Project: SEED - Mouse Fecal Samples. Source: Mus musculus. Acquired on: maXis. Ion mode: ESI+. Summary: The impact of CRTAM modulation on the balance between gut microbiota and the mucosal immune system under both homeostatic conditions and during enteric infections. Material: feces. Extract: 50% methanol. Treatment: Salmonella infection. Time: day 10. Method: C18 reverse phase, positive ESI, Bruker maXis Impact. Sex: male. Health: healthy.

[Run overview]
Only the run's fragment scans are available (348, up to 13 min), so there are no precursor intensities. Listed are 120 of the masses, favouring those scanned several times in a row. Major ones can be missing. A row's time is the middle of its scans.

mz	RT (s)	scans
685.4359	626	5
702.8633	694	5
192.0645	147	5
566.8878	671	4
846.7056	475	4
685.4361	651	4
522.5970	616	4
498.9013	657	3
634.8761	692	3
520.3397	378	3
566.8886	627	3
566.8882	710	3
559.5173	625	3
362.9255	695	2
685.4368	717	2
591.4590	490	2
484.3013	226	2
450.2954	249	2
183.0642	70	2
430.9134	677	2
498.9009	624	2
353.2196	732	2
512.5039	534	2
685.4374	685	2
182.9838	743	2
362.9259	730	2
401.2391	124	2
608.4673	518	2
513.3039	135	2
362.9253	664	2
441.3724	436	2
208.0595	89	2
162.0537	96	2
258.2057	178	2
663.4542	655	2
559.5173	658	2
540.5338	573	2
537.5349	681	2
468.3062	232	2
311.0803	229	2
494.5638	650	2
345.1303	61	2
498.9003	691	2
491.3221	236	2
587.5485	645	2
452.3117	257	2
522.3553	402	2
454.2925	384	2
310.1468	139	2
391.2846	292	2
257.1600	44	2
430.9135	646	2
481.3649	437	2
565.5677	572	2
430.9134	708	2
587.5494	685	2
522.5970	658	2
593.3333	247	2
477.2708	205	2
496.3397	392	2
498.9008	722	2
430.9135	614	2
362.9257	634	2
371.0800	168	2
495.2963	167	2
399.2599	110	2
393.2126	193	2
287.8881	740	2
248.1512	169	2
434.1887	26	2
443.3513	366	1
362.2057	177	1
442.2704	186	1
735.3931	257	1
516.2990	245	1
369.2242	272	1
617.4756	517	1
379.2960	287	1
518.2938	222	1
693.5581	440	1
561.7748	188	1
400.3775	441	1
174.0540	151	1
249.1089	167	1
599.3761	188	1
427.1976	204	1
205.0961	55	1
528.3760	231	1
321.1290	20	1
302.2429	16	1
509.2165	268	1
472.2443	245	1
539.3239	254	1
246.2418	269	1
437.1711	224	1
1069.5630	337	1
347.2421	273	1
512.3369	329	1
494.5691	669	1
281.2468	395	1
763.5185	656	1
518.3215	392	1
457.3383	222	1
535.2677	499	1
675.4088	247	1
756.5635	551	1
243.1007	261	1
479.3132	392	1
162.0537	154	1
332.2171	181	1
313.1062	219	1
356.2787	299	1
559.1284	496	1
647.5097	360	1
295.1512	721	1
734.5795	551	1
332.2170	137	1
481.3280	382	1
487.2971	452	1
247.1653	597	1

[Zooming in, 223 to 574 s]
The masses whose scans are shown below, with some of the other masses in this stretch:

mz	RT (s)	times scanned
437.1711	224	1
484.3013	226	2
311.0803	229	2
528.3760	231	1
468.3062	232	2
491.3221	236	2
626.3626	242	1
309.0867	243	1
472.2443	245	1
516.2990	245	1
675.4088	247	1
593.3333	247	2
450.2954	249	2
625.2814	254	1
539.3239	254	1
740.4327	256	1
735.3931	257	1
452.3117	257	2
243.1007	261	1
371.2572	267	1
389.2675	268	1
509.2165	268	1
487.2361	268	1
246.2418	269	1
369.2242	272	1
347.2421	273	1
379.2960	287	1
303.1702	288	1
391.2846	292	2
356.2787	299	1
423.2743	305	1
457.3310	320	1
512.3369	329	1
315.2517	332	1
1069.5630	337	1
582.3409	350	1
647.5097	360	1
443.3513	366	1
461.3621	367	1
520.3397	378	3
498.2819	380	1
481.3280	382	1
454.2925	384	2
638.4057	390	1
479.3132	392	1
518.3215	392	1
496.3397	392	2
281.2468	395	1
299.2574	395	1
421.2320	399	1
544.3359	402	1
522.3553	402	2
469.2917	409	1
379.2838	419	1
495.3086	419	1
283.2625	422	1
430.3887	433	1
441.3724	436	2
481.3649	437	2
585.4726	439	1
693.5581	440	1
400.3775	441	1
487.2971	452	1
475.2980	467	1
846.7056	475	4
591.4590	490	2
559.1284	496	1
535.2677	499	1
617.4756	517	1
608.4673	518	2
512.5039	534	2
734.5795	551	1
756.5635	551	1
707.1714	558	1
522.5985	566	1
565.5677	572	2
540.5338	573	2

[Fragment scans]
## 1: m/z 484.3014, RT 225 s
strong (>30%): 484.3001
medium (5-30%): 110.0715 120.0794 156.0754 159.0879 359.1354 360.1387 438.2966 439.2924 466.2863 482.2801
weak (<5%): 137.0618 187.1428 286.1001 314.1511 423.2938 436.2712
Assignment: Tentative composition C24H42N3O7+. A better scan would help confirm this.

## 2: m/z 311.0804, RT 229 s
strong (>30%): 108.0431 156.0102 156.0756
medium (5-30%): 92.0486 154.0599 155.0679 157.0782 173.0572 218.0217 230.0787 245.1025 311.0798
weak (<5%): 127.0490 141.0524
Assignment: Likely Sulfadimethoxine, COc1cc(NS(=O)(=O)c2ccc(N)cc2)nc(OC)n1 (C12H14N4O4S, [M+H]+). Confidence 0.79.
Candidates for C12H14N4O4S [M+H]+, with the chance of each:
- Sulfadimethoxine, COc1cc(NS(=O)(=O)c2ccc(N)cc2)nc(OC)n1 0.79
- sulphamoprine, COc1cc(OC)nc(NS(=O)(=O)c2ccc(N)cc2)n1 0.09
- Sulfadoxine, COc1ncnc(NS(=O)(=O)c2ccc(N)cc2)c1OC 0.05
- something else 0.07
Annotated peaks:
- 92.0486 C6H6N+ (piece *c1ccc(N)cc1)
- 108.0431 C6H6NO+
- 154.0599 C6H8N3O2+ (piece *Nc1cc(OC)nc(OC)n1)
- 156.0102 C6H6NO2S+ (piece *S(=O)(=O)c1ccc(N)cc1)
- 156.0756 C6H10N3O2+ (piece *Nc1cc(OC)nc(OC)n1)
- 218.0217 C6H8N3O4S+ (piece *S(=O)(=O)Nc1cc(OC)nc(OC)n1)
- 245.1025 C12H13N4O2+ (loss of H2O2S)
- 311.0798 C12H15N4O4S+ precursor

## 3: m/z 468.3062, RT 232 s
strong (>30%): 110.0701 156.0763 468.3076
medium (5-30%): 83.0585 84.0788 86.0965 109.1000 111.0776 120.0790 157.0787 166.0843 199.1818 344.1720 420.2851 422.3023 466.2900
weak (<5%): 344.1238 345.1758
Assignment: By mass alone: 120.0790 C8H10N+, 110.0701 C5H8N3+, 109.1000 C8H13+, 86.0965 C5H12N+. No formula scored well. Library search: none.

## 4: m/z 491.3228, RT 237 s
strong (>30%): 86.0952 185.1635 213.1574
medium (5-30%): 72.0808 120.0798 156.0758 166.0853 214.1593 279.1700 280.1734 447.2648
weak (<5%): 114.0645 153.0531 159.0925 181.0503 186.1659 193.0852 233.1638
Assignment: [M+H]+ of C26H42N4O5; a weak lead is CC(C)CC(N)C(=O)NC(CC(C)C)C(=O)NC(C(=O)NC(Cc1ccccc1)C(=O)O)C(C)C or something close to it. Confidence 0.53. Class: Polypeptides.
Annotated peaks:
- 72.0808 C4H10N+
- 86.0952 C5H12N+
- 114.0645 C4H8N3O+
- 120.0798 C8H10N+
- 153.0531 C8H9O3+
- 156.0758 C6H10N3O2+
- 166.0853 C9H12NO2+
- 185.1635 C10H21N2O+
- 193.0852 C11H13O3+
- 213.1574 C11H21N2O2+
- 233.1638 C14H21N2O+

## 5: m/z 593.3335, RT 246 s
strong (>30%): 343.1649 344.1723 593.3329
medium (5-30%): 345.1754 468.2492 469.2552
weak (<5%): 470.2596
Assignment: Likely formula C33H44N4O6 ([M+H]+, ion C33H45N4O6+). Confidence 0.74. Class: Tetrapyrroles and derivatives.
Candidates for C33H44N4O6 [M+H]+, with the chance of each:
- CCC1=C(C)C(Cc2[nH]c(C=C3N=C(CC4NC(=O)C(C)C4CC)C(C)=C3CCC(=O)O)c(CCC(=O)O)c2C)NC1=O (in silico) 0.16
- something else 0.84
Annotated peaks:
- 344.1723 C22H22N3O+
- 468.2492 C31H34NO3+
- 469.2552 C28H37O6+ (loss of C5H8N4)
- 593.3329 C33H45N4O6+ precursor

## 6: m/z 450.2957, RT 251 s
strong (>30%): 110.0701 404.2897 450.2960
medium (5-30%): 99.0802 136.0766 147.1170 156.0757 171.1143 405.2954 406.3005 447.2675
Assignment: Mass differences fit CH2O2 to 404.2897. Candidate ion formulas, none certain: C24H40N3O5+ 0.76. The first would be C24H39N3O5 as [M+H]+. Under C24H40N3O5+: fragment formulas: 406.3005 C23H40N3O3+, 404.2897 C23H38N3O3+, 156.0757 C6H10N3O2+, 110.0701 C5H8N3+, 99.0802 C6H11O+. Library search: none. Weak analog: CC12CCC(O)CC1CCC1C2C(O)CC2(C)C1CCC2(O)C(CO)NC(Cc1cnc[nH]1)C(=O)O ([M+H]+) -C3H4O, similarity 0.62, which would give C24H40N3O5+.

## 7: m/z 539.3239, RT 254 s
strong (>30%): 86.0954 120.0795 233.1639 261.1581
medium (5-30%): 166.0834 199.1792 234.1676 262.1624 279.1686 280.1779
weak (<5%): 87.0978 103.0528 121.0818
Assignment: Ion formula C30H43N4O5+; adduct and structure open. Confidence 1.00. Class: Polypeptides.
Annotated peaks:
- 86.0954 C5H12N+
- 120.0795 C8H10N+
- 166.0834 C7H10N4O+•
- 199.1792 C11H23N2O+
- 233.1639 C14H21N2O+
- 261.1581 C15H21N2O2+
- 279.1686 C15H23N2O3+
- 280.1779 C18H22N3+

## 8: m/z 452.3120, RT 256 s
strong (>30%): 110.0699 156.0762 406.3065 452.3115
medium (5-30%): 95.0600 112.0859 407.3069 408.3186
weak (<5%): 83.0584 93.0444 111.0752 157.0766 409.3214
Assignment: Likely formula C24H41N3O5 ([M+H]+, ion C24H42N3O5+). Confidence 0.95. Class: Carboxylic acids and derivatives.
Candidates for C24H41N3O5 [M+H]+, with the chance of each:
- O=C(O)CCCCCCCCCCCCCCCCC(=O)NC(Cc1cnc[nH]1)C(=O)O (in silico) 0.12
- O=C(CCCCCCCC1OC1CCCCCCCCO)NC(Cc1cnc[nH]1)C(=O)O (in silico) 0.04
- something else 0.84
Annotated peaks:
- 93.0444 C5H5N2+
- 95.0600 C5H7N2+
- 110.0699 C5H8N3+
- 112.0859 C5H10N3+
- 156.0762 C6H10N3O2+
- 408.3186 C23H42N3O3+ (loss of CO2)
- 452.3115 C24H42N3O5+ precursor

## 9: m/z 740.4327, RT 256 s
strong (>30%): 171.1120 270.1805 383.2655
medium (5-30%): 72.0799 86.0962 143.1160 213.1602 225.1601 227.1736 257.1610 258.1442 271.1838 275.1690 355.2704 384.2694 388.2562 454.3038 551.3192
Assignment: By mass alone: 86.0962 C5H12N+, 72.0799 C4H10N+. No formula scored well. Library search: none.

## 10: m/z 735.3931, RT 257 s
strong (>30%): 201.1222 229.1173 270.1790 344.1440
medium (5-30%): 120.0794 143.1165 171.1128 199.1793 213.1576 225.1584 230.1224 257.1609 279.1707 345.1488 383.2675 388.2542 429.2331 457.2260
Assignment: Likely formula C35H54N6O11 ([M+H]+, ion C35H55N6O11+). Confidence 0.92.
Annotated peaks:
- 120.0794 C8H10N+
- 143.1165 C7H15N2O+
- 199.1793 C11H23N2O+
- 201.1222 C9H17N2O3+
- 213.1576 C11H21N2O2+
- 225.1584 C12H21N2O2+
- 270.1790 C13H24N3O3+
- 383.2675 C24H35N2O2+
- 457.2260 C20H33N4O8+

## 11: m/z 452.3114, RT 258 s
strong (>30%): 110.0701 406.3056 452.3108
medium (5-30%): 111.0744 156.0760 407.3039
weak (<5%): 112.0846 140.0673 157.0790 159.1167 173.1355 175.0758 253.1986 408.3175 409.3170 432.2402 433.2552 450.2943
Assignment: Likely formula C24H41N3O5 ([M+H]+, ion C24H42N3O5+). A better scan would help confirm this. Confidence 0.76.
Candidates for C24H41N3O5 [M+H]+, with the chance of each:
- O=C(O)CCCCCCCCCCCCCCCCC(=O)NC(Cc1cnc[nH]1)C(=O)O (in silico) 0.09
- O=C(CCCCCCCC1OC1CCCCCCCCO)NC(Cc1cnc[nH]1)C(=O)O (in silico) 0.05
- something else 0.86
Annotated peaks:
- 110.0701 C5H8N3+
- 156.0760 C6H10N3O2+
- 406.3056 C23H40N3O3+ (loss of CH2O2)
- 408.3175 C23H42N3O3+ (loss of CO2)
- 452.3108 C24H42N3O5+ precursor

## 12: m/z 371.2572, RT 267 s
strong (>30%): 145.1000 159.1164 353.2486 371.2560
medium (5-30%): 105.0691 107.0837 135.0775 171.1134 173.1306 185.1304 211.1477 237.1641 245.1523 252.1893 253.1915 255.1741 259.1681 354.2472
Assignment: Ion formula C24H35O3+; adduct and structure open. Confidence 0.99. Class: Steroids and steroid derivatives.
Annotated peaks:
- 105.0691 C8H9+
- 107.0837 C8H11+
- 145.1000 C11H13+
- 159.1164 C12H15+
- 173.1306 C13H17+ (loss of C11H18O3)
- 185.1304 C14H17+ (loss of C10H18O3)
- 211.1477 C16H19+ (loss of C8H16O3)
- 245.1523 C16H21O2+ (loss of C8H14O)
- 253.1915 C19H25+ (loss of C5H10O3)
- 259.1681 C17H23O2+ (loss of C7H12O)
- 371.2560 C24H35O3+ precursor

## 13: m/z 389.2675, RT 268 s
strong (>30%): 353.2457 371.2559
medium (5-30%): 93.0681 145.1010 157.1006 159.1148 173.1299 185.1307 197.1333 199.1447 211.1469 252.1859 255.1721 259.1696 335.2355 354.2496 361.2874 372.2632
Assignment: Ion formula C24H37O4+; adduct and structure open. Confidence 1.00.
Annotated peaks:
- 93.0681 C7H9+
- 145.1010 C11H13+
- 157.1006 C12H13+
- 159.1148 C12H15+
- 173.1299 C13H17+
- 185.1307 C14H17+
- 211.1469 C16H19+ (loss of C8H18O4)
- 252.1859 C19H24+•
- 255.1721 C18H23O+ (loss of C6H14O3)
- 335.2355 C24H31O+ (loss of 3 H2O)
- 353.2457 C24H33O2+ (loss of 2 H2O)
- 371.2559 C24H35O3+ (loss of H2O)
- 372.2632 C24H36O3+•

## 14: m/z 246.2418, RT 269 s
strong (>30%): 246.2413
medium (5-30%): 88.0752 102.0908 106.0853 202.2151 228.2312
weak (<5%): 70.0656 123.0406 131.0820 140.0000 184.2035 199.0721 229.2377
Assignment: Ion formula C14H32NO2+; adduct and structure open. Confidence 1.00.
Annotated peaks:
- 184.2035 C12H26N+ (loss of C2H6O2)
- 202.2151 C12H28NO+ (loss of C2H4O)
- 228.2312 C14H30NO+ (loss of H2O)
- 246.2413 C14H32NO2+ precursor

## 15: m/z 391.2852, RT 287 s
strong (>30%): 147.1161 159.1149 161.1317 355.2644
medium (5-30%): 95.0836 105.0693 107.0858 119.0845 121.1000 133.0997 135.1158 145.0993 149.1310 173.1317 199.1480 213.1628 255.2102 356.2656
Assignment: Likely formula C24H38O4 ([M+H]+, ion C24H39O4+). Confidence 0.80. Class: Steroids and steroid derivatives.
Candidates, with the chance of each:
- CC(CCC(=O)O)C1CCC2C3CC(=O)C4CC(O)CCC4(C)C3CCC12C as [M+H]+ 0.16
- 3beta,7beta-Dihydroxychol-5-en-24-oic Acid, CC(CCC(=O)O)C1CCC2C3C(O)C=C4CC(O)CCC4(C)C3CCC12C as [M+H]+ 0.06
- Muricholic acid, CC(CCC(=O)O)C1CCC2C3C(O)C(O)C4CC(O)CCC4(C)C3CCC12C as [M+H-H2O]+ 0.04
- 12alpha-hydroxy-3-oxo-5beta-cholan-24-oate, CC(CCC(=O)O)C1CCC2C3CCC4CC(=O)CCC4(C)C3CC(O)C12C as [M+H]+ 0.04
- something else 0.70
Annotated peaks:
- 105.0693 C8H9+
- 119.0845 C9H11+
- 121.1000 C9H13+
- 133.0997 C10H13+
- 135.1158 C10H15+
- 145.0993 C11H13+
- 147.1161 C11H15+
- 149.1310 C11H17+
- 159.1149 C12H15+
- 161.1317 C12H17+
- 173.1317 C13H17+
- 213.1628 C16H21+ (loss of C8H18O4)
- 255.2102 C19H27+ (loss of C5H12O4)

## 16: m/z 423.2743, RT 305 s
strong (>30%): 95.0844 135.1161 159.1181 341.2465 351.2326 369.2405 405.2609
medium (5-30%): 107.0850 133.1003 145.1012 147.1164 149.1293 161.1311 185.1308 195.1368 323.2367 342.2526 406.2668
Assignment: Likely formula C24H38O6 ([M+H]+, ion C24H39O6+). Confidence 0.92.
Annotated peaks:
- 95.0844 C7H11+
- 107.0850 C8H11+
- 133.1003 C10H13+
- 135.1161 C10H15+
- 147.1164 C11H15+
- 161.1311 C12H17+
- 185.1308 C14H17+
- 195.1368 C12H19O2+
- 341.2465 C23H33O2+
- 369.2405 C24H33O3+ (loss of 3 H2O)
- 405.2609 C24H37O5+ (loss of H2O)

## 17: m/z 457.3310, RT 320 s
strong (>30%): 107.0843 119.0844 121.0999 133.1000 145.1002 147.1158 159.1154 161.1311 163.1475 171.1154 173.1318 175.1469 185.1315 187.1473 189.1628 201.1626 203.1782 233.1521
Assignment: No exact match. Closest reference: Platanic acid, CC(=O)C1CCC2(C(=O)O)CCC3(C)C(CCC4C5(C)CCC(O)C(C)(C)C5CCC43C)C12 ([M+H]+ 459.3469), shifted by -2.0157 (-H2). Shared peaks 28, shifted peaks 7. That gives C29H44O4 ([M+H]+). Reads as two fewer hydrogens (one more ring or double bond). The scaffold is a hypothesis.
Annotated peaks:
- 107.0843 C8H11+
- 119.0844 C9H11+
- 121.0999 C9H13+
- 133.1000 C10H13+
- 145.1002 C11H13+
- 147.1158 C11H15+
- 159.1154 C12H15+
- 161.1311 C12H17+
- 163.1475 C12H19+
- 171.1154 C13H15+
- 173.1318 C13H17+
- 175.1469 C13H19+
- 185.1315 C14H17+
- 187.1473 C14H19+
- 189.1628 C14H21+
- 201.1626 C15H21+
- 203.1782 C15H23+
- 233.1521 C15H21O2+

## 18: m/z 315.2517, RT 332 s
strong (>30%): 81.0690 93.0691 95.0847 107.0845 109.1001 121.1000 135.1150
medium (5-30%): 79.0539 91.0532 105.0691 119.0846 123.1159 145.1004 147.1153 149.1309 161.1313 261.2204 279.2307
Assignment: Likely formula C18H34O4 ([M+H]+, ion C18H35O4+). Confidence 0.87.
Candidates for C18H34O4 [M+H]+, with the chance of each:
- 18-hydroxy-(9,10)-epoxy-octadecanoate, O=C(O)CCCCCCCC1OC1CCCCCCCCO 0.11
- something else 0.89
Annotated peaks:
- 79.0539 C6H7+
- 81.0690 C6H9+
- 91.0532 C7H7+
- 93.0691 C7H9+
- 95.0847 C7H11+
- 105.0691 C8H9+
- 107.0845 C8H11+
- 109.1001 C8H13+
- 119.0846 C9H11+
- 121.1000 C9H13+
- 123.1159 C9H15+ (loss of C9H20O4)
- 135.1150 C10H15+
- 145.1004 C11H13+
- 147.1153 C11H15+
- 149.1309 C11H17+
- 161.1313 C12H17+
- 261.2204 C18H29O+ (loss of 3 H2O)
- 279.2307 C18H31O2+ (loss of 2 H2O)

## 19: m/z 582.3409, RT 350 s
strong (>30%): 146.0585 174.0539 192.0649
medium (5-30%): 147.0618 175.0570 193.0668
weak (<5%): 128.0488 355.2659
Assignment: Likely formula C34H47NO7 ([M+H]+, ion C34H48NO7+). Confidence 0.95.
Candidates for C34H47NO7 [M+H]+, with the chance of each:
- CC(CCC(=O)O)C1CCC2C3C(O)CC4CC(OC(=O)CC5C(=O)Nc6ccccc65)CCC4(C)C3CC(O)C12C (in silico) 0.17
- something else 0.83
Annotated peaks:
- 146.0585 C9H8NO+
- 174.0539 C10H8NO2+
- 192.0649 C10H10NO3+

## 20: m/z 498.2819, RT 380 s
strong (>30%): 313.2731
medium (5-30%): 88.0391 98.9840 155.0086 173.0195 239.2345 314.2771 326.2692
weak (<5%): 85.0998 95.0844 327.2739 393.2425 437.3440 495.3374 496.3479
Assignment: Ion formula C22H45NO9P+; adduct and structure open. Confidence 1.00.
Annotated peaks:
- 88.0391 C3H6NO2+
- 98.9840 H4O4P+
- 155.0086 C3H8O5P+
- 173.0195 C3H10O6P+
- 239.2345 C16H31O+
- 313.2731 C19H37O3+ (loss of C3H8NO6P)

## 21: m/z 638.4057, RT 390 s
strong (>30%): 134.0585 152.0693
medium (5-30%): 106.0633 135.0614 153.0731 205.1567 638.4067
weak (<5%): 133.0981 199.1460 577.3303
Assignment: Likely formula C38H55NO7 ([M+H]+, ion C38H56NO7+). Confidence 0.96. Class: Prenol lipids.
Candidates for C38H55NO7 [M+H]+, with the chance of each:
- CNc1ccccc1C(=O)OC1CC2(C)C(O)CC3(C)C(C(=O)CC4C5(C)CCC(O)C(C)(CO)C5CCC43C)C2CC1(C)C=O 0.44
- CNc1ccccc1C(=O)OC1CC2(C)C(O)CC3(C)C4(C)CCC5C(C)(CO)C(O)CCC5(C)C4CC4OC43C2CC1(C)C=O 0.18
- something else 0.38
Annotated peaks:
- 106.0633 C7H8N+
- 134.0585 C8H8NO+
- 152.0693 C8H10NO2+
- 205.1567 C14H21O+
- 638.4067 C38H56NO7+ precursor

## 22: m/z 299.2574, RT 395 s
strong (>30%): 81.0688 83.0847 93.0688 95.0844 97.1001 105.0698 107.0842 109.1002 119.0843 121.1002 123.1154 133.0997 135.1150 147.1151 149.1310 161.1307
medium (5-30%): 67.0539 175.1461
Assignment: Ion formula C18H35O3+; adduct and structure open. Confidence 1.00.
Annotated peaks:
- 67.0539 C5H7+
- 81.0688 C6H9+
- 83.0847 C6H11+
- 93.0688 C7H9+
- 95.0844 C7H11+
- 97.1001 C7H13+
- 105.0698 C8H9+
- 107.0842 C8H11+
- 109.1002 C8H13+ (loss of C10H22O3)
- 119.0843 C9H11+
- 121.1002 C9H13+
- 123.1154 C9H15+ (loss of C9H20O3)
- 133.0997 C10H13+
- 135.1150 C10H15+
- 147.1151 C11H15+
- 149.1310 C11H17+
- 161.1307 C12H17+

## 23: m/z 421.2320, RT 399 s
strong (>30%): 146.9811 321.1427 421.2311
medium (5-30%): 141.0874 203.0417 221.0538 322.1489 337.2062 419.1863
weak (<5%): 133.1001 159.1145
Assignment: Likely formula C18H39O7P ([M+Na]+, ion C18H39NaO7P+). Confidence 0.99. Class: Organic phosphoric acids and derivatives.
Candidates for C18H39O7P [M+Na]+, with the chance of each:
- Tri(butoxyethyl)phosphate, CCCCOCCOP(=O)(OCCOCCCC)OCCOCCCC 0.17
- something else 0.83
Annotated peaks:
- 133.1001 C10H13+
- 141.0874 C6H14NaO2+
- 146.9811 C2H5NaO4P+
- 159.1145 C12H15+
- 203.0417 C6H13NaO4P+
- 221.0538 C6H15NaO5P+
- 321.1427 C12H27NaO6P+ (loss of C6H12O)
- 421.2311 C18H39NaO7P+ precursor

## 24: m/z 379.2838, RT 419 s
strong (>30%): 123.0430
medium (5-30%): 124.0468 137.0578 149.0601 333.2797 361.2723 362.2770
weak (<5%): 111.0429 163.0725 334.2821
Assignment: Ion formula C23H39O4+; adduct and structure open. Confidence 0.93.
Annotated peaks:
- 123.0430 C7H7O2+
- 137.0578 C8H9O2+
- 361.2723 C23H37O3+ (loss of H2O)

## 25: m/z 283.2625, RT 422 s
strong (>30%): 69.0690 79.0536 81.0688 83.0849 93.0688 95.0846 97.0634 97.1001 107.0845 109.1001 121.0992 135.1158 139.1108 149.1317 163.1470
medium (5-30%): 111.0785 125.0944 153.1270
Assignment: Likely formula C18H34O2 ([M+H]+, ion C18H35O2+). Confidence 0.86. Class: Fatty Acyls.
Annotated peaks:
- 69.0690 C5H9+
- 79.0536 C6H7+
- 81.0688 C6H9+
- 83.0849 C6H11+
- 93.0688 C7H9+
- 95.0846 C7H11+ (loss of C11H24O2)
- 97.0634 C6H9O+ (loss of C12H26O)
- 97.1001 C7H13+ (loss of C11H22O2)
- 107.0845 C8H11+
- 109.1001 C8H13+ (loss of C10H22O2)
- 111.0785 C7H11O+ (loss of C11H24O)
- 121.0992 C9H13+
- 125.0944 C8H13O+ (loss of C10H22O)
- 135.1158 C10H15+
- 139.1108 C9H15O+ (loss of C9H20O)
- 149.1317 C11H17+
- 153.1270 C10H17O+ (loss of C8H18O)

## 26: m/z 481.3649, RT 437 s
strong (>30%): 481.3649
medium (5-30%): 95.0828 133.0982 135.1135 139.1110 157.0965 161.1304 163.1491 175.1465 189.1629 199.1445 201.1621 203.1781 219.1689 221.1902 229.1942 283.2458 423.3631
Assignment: By mass alone: 161.1304 C12H17+, 139.1110 C9H15O+. No formula scored well. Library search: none.

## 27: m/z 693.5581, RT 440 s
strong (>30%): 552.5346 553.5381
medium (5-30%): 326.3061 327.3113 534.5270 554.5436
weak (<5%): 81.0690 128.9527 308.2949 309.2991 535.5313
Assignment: [M+H]+ of PE-Cer 35:0;O3, C37H77N2O7P. Confidence 0.92.
Annotated peaks:
- 81.0690 C6H9+

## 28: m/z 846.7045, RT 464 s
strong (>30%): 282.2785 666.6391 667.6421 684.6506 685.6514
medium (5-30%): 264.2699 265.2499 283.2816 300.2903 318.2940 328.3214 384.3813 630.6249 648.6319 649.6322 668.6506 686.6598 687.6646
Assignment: Ion formula C48H96NO10+; adduct and structure open.

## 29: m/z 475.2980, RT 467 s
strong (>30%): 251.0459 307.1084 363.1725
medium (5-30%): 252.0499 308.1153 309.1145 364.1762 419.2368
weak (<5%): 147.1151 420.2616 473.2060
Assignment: Likely formula C28H43O4P ([M+H]+, ion C28H44O4P+). Confidence 0.90. Class: Organic phosphoric acids and derivatives.
Annotated peaks:
- 147.1151 C11H15+
- 307.1084 C16H20O4P+ (loss of C12H24)
- 308.1153 C16H21O4P+•

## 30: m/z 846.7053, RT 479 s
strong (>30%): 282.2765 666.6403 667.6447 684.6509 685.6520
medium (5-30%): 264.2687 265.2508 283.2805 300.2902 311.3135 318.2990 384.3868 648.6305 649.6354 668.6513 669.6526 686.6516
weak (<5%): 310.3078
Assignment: Ion formula C48H96NO10+; adduct and structure open.

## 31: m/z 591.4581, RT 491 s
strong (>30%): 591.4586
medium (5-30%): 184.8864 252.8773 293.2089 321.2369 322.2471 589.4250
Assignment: Tentative composition C34H64NaO6+.
Annotated peaks:
- 293.2089 C18H29O3+
- 321.2369 C18H34NaO3+
- 591.4586 C34H64NaO6+ precursor

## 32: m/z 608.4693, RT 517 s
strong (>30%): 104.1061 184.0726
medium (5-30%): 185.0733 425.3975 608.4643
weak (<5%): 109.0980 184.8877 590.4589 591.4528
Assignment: Probably LPC 24:0, C32H66NO7P, as [M+H]+. Confidence 0.88.
Annotated peaks:
- 104.1061 C5H14NO+
- 184.0726 C5H15NO4P+
- 608.4643 C32H67NO7P+ precursor

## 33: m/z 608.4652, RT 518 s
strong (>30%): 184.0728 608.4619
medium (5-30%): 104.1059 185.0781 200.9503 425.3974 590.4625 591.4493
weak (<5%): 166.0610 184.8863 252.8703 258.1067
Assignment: Level 3: LPC 24:0 | C32H66NO7P | [M+H]+.
Annotated peaks:
- 104.1059 C5H14NO+
- 184.0728 C5H15NO4P+
- 258.1067 C8H21NO6P+
- 425.3974 C27H53O3+ (loss of C5H14NO4P)
- 608.4619 C32H67NO7P+ precursor

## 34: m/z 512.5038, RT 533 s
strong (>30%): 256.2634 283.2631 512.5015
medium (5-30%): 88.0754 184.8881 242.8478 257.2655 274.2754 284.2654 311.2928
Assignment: Tentative composition C32H66NO3+. A better scan would help confirm this.

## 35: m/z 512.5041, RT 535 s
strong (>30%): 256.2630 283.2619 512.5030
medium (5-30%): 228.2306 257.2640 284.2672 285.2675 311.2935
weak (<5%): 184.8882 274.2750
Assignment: Ion formula C32H66NO3+; adduct and structure open. Confidence 0.99.
Annotated peaks:
- 228.2306 C14H30NO+
- 256.2630 C16H34NO+
- 283.2619 C18H35O2+
- 311.2935 C20H39O2+
- 512.5030 C32H66NO3+ precursor

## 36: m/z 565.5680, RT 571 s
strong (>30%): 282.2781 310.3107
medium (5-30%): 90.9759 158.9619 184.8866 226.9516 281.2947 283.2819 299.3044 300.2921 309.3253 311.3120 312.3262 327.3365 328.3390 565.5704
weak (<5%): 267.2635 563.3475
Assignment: Tentative composition C36H73N2O2+. The call may need more than this one scan.

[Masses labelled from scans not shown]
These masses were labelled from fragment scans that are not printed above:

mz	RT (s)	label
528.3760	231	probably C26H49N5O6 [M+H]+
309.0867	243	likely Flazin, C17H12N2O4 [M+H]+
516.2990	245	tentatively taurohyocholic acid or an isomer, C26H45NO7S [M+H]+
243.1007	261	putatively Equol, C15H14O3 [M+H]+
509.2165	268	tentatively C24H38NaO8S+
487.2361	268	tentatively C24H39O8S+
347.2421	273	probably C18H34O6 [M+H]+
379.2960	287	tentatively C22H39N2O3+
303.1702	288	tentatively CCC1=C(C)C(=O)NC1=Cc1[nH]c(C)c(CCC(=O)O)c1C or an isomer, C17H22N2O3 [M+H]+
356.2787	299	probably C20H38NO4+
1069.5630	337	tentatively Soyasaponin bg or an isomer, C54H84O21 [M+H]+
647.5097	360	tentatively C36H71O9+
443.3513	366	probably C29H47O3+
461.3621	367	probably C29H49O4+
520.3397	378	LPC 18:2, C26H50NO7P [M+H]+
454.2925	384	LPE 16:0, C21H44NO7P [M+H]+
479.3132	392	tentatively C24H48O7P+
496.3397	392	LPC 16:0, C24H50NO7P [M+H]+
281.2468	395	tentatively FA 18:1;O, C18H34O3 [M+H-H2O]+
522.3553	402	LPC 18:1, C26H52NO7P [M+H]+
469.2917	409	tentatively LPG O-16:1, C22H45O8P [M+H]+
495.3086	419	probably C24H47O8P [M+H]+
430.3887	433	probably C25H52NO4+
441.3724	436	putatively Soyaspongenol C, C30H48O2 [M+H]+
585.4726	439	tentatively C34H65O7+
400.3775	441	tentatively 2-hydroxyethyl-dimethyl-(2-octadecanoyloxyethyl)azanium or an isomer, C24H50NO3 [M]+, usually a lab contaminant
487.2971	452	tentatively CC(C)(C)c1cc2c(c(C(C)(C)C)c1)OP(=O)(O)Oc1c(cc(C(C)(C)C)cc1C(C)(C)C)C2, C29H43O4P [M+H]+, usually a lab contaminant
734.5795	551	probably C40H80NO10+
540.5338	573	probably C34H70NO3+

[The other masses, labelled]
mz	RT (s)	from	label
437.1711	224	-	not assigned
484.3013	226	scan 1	tentatively C24H42N3O7+
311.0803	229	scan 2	likely Sulfadimethoxine, C12H14N4O4S [M+H]+, often an added standard
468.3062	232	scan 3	not assigned
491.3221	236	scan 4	tentatively CC(C)CC(N)C(=O)NC(CC(C)C)C(=O)NC(C(=O)NC(Cc1ccccc1)C(=O)O)C(C)C or an isomer, C26H42N4O5 [M+H]+
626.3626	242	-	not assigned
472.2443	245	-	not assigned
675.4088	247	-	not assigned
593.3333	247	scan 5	probably C33H44N4O6 [M+H]+
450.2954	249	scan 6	not assigned
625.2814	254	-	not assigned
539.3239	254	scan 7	C30H43N4O5+
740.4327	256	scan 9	not assigned
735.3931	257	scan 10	probably C35H54N6O11 [M+H]+
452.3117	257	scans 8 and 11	probably C24H41N3O5 [M+H]+
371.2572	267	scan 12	C24H35O3+
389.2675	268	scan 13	C24H37O4+
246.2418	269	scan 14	C14H32NO2+
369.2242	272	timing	probably [M+Na]+ of the molecule that gives 347.2421 (C18H34O6)
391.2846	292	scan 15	probably C24H38O4 [M+H]+
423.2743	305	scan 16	probably C24H38O6 [M+H]+
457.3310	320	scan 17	probably C29H44O4 [M+H]+
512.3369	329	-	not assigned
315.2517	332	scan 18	probably C18H34O4 [M+H]+
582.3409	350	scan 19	probably C34H47NO7 [M+H]+
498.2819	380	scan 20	C22H45NO9P+
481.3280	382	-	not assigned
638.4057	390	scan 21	probably C38H55NO7 [M+H]+
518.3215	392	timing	probably [M+Na]+ of the molecule that gives 496.3397 (LPC 16:0)
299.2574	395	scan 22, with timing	probably [M+H]+ of the molecule that gives 281.2468 (tentatively FA 18:1;O)
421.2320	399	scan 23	probably C18H39O7P [M+Na]+
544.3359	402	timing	probably [M+Na]+ of the molecule that gives 522.3553 (LPC 18:1)
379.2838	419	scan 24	C23H39O4+
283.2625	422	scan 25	probably C18H34O2 [M+H]+
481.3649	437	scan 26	not assigned
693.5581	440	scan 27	PE-Cer 35:0;O3, C37H77N2O7P [M+H]+
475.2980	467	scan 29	probably C28H43O4P [M+H]+
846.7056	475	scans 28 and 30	probably C48H96NO10+
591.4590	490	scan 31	tentatively C34H64NaO6+
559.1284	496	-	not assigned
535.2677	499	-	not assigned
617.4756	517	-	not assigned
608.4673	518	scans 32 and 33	likely LPC 24:0, C32H66NO7P [M+H]+
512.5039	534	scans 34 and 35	tentatively C32H66NO3+
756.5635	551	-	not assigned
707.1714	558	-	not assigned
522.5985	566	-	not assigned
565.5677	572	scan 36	tentatively C36H73N2O2+

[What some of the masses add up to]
- At 273 s, 2 masses probably come from one molecule, C18H34O6: 347.2421 [M+H]+ and 369.2242 [M+Na]+.
- At 392 s, 2 masses probably come from one molecule, LPC 16:0 (C24H50NO7P): 496.3397 [M+H]+ and 518.3215 [M+Na]+.
- At 395 s, 2 masses probably come from one molecule, tentatively FA 18:1;O (C18H34O3): 281.2468 [M+H-H2O]+ and 299.2574 [M+H]+.
- At 402 s, 2 masses probably come from one molecule, LPC 18:1 (C26H52NO7P): 522.3553 [M+H]+ and 544.3359 [M+Na]+.